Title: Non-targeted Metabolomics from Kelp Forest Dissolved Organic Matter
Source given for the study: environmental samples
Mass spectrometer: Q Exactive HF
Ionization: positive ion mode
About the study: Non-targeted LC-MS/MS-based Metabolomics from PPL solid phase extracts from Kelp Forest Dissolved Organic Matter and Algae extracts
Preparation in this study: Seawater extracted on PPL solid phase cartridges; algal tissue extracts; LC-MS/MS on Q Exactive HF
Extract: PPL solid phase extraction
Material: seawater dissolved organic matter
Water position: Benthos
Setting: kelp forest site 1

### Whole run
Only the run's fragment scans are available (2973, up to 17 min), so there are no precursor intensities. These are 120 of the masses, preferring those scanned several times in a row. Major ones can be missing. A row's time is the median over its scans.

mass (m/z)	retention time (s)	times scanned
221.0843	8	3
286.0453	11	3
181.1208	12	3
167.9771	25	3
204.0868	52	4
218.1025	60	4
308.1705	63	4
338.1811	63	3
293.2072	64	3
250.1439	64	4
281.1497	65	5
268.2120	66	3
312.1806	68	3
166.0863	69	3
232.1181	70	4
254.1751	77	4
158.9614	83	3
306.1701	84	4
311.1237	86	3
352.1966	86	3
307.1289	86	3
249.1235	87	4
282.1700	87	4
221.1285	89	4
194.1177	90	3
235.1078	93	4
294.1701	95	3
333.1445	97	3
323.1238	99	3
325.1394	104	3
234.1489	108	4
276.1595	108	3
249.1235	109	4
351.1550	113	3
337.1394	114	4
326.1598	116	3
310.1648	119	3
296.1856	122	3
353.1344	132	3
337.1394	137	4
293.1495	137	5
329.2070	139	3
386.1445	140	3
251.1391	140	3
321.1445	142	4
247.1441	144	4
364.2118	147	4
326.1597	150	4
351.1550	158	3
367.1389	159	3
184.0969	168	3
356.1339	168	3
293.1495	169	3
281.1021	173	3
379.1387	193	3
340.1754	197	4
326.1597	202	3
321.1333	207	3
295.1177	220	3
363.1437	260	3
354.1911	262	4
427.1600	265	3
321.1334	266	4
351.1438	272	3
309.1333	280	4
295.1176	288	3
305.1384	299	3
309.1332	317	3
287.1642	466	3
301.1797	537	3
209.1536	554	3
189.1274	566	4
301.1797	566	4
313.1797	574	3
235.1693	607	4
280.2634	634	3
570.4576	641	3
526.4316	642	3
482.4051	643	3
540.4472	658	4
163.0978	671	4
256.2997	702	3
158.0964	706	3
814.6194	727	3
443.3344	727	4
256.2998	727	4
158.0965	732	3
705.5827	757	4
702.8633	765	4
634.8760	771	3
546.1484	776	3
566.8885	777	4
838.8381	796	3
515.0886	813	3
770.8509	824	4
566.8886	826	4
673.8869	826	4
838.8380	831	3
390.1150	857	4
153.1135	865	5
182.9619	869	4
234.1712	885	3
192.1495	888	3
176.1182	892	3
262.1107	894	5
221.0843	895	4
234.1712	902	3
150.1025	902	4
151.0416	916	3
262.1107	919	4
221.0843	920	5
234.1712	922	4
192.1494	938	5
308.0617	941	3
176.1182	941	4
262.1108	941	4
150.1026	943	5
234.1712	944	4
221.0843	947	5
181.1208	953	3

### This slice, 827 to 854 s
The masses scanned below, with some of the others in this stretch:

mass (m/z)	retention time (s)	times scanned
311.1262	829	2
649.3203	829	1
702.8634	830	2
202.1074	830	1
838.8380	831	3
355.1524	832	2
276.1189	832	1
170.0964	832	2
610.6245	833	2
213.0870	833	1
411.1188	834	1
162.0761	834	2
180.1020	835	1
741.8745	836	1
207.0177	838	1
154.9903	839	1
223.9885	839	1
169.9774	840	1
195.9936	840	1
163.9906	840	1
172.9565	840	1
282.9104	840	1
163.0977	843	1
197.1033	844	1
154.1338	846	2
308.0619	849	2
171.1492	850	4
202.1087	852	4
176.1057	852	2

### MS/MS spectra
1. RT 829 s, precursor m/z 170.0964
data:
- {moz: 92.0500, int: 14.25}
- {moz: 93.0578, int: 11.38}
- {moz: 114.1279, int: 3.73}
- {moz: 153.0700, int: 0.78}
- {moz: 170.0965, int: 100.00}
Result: The ion is C12H12N+. Class: Benzene and substituted derivatives.
Assigned peaks:
  92.0500 C6H6N+ (loss of C6H6)
  93.0578 C6H7N+•
  153.0700 C12H9+ (loss of NH3)
  170.0965 C12H12N+ precursor

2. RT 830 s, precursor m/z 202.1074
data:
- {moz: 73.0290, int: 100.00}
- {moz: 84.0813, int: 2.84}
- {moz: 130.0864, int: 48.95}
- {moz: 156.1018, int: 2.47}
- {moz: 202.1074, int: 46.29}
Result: The ion is C9H16NO4+. Class: Carboxylic acids and derivatives.
Assigned peaks:
  73.0290 C3H5O2+
  130.0864 C6H12NO2+ (loss of C3H4O2)
  202.1074 C9H16NO4+ precursor

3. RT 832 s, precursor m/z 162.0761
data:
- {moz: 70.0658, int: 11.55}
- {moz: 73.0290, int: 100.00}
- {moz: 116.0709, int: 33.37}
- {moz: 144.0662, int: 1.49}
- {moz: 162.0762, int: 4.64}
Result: The ion is C6H12NO4+.
Assigned peaks:
  70.0658 C4H8N+ (loss of C2H4O4)
  73.0290 C3H5O2+ (loss of C3H7NO2)
  116.0709 C5H10NO2+ (loss of CH2O2)
  162.0762 C6H12NO4+ precursor

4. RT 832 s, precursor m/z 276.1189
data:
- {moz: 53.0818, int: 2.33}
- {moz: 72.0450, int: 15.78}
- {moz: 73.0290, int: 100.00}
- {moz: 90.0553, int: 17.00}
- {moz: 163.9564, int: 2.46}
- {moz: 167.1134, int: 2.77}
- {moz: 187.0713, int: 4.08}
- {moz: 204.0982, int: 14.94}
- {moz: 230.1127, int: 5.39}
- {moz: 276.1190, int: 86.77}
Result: The ion is C10H18N3O6+.
Assigned peaks:
  72.0450 C3H6NO+
  73.0290 C3H5O2+
  90.0553 C3H8NO2+
  187.0713 C7H11N2O4+ (loss of C3H7NO2)
  204.0982 C7H14N3O4+ (loss of C3H4O2)
  276.1190 C10H18N3O6+ precursor

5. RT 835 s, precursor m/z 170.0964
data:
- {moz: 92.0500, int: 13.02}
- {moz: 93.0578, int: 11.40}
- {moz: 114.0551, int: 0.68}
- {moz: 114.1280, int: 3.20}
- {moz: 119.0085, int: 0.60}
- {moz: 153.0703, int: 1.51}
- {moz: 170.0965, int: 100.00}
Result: The ion is C12H12N+.
Assigned peaks:
  92.0500 C6H6N+ (loss of C6H6)
  93.0578 C6H7N+•
  153.0703 C12H9+ (loss of NH3)
  170.0965 C12H12N+ precursor

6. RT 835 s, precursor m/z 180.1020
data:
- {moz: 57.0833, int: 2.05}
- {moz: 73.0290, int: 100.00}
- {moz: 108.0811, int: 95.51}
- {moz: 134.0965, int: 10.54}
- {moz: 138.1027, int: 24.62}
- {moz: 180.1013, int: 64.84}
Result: The ion is C10H14NO2+.
Assigned peaks:
  73.0290 C3H5O2+
  108.0811 C7H10N+ (loss of C3H4O2)
  134.0965 C9H12N+ (loss of CH2O2)
  180.1013 C10H14NO2+ precursor

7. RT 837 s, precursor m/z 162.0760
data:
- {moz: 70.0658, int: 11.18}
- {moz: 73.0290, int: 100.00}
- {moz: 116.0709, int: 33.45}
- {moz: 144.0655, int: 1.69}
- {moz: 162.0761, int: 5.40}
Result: The ion is C6H12NO4+.
Assigned peaks:
  70.0658 C4H8N+ (loss of C2H4O4)
  73.0290 C3H5O2+ (loss of C3H7NO2)
  116.0709 C5H10NO2+ (loss of CH2O2)
  162.0761 C6H12NO4+ precursor

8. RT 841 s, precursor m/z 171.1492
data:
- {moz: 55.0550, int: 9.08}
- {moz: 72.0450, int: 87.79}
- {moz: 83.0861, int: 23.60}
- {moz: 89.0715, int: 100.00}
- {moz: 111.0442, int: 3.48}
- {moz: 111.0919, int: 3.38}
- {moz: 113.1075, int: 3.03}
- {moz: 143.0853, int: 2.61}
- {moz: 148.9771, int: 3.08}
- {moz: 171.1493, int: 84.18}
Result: Likely formula C9H18N2O ([M+H]+, ion C9H19N2O+).
Assigned peaks:
  55.0550 C4H7+
  72.0450 C3H6NO+ (loss of C6H13N)
  83.0861 C6H11+ (loss of C3H8N2O)
  89.0715 C3H9N2O+ (loss of C6H10)
  171.1493 C9H19N2O+ precursor
Possible structures for C9H18N2O [M+H]+ (probability):
  15% 3-Cyclohexyl-1,1-dimethylurea, CN(C)C(=O)NC1CCCCC1
  85% not listed

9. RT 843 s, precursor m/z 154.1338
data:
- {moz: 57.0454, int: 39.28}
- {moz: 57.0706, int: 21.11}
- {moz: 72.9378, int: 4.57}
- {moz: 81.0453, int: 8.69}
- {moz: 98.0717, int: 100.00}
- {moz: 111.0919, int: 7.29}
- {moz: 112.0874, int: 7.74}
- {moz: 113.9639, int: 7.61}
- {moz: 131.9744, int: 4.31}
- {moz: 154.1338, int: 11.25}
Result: Likely formula C8H15N3 ([M+H]+, ion C8H16N3+).
Assigned peaks:
  57.0454 C2H5N2+ (loss of C6H11N)
  57.0706 C4H9+ (loss of C4H7N3)
  81.0453 C4H5N2+ (loss of C4H11N)
  98.0717 C4H8N3+ (loss of C4H8)
  111.0919 C6H11N2+ (loss of C2H5N)
  112.0874 C5H10N3+ (loss of C3H6)
  154.1338 C8H16N3+ precursor

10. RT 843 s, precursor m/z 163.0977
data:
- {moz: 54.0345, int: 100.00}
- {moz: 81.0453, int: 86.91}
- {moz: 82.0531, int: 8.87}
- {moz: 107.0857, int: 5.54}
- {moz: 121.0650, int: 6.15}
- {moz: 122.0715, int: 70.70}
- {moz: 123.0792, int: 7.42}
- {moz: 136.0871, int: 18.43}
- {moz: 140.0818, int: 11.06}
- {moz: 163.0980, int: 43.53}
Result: The ion is C8H11N4+.
Assigned peaks:
  54.0345 C3H4N+
  81.0453 C4H5N2+ (loss of C4H6N2)
  122.0715 C6H8N3+ (loss of C2H3N)
  136.0871 C7H10N3+ (loss of HCN)
  163.0980 C8H11N4+ precursor

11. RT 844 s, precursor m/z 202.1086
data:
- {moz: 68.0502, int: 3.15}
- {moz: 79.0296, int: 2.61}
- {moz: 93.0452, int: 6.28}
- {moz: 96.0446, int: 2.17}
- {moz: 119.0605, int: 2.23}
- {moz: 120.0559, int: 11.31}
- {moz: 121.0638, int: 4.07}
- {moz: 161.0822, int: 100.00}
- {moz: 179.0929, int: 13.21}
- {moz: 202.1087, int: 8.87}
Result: The ion is C10H12N5+.
Assigned peaks:
  93.0452 C5H5N2+
  120.0559 C6H6N3+ (loss of C4H6N2)
  161.0822 C8H9N4+ (loss of C2H3N)
  202.1087 C10H12N5+ precursor

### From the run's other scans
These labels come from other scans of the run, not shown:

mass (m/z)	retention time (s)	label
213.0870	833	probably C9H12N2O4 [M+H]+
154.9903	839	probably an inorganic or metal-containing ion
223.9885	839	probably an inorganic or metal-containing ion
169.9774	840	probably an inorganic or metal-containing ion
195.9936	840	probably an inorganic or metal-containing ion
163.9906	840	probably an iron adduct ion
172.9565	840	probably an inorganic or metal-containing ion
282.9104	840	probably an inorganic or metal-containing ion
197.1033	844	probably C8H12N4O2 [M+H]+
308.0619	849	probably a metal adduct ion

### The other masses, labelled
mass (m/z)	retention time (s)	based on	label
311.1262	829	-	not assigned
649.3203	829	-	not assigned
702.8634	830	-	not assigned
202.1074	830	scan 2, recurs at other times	C9H16NO4+ (perhaps background, or a peak's tail)
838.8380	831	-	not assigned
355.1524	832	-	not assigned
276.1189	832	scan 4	C10H18N3O6+
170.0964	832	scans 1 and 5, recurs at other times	C12H12N+ (perhaps background, or a peak's tail)
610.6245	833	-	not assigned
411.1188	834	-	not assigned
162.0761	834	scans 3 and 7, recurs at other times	C6H12NO4+ (perhaps background, or a peak's tail)
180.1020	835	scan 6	C10H14NO2+
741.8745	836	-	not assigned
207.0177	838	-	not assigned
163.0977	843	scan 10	C8H11N4+
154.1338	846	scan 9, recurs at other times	probably C8H15N3 [M+H]+ (perhaps background, or a peak's tail)
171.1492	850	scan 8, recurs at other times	probably C9H18N2O [M+H]+ (perhaps background, or a peak's tail)
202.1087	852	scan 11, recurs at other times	C10H12N5+ (perhaps background, or a peak's tail)
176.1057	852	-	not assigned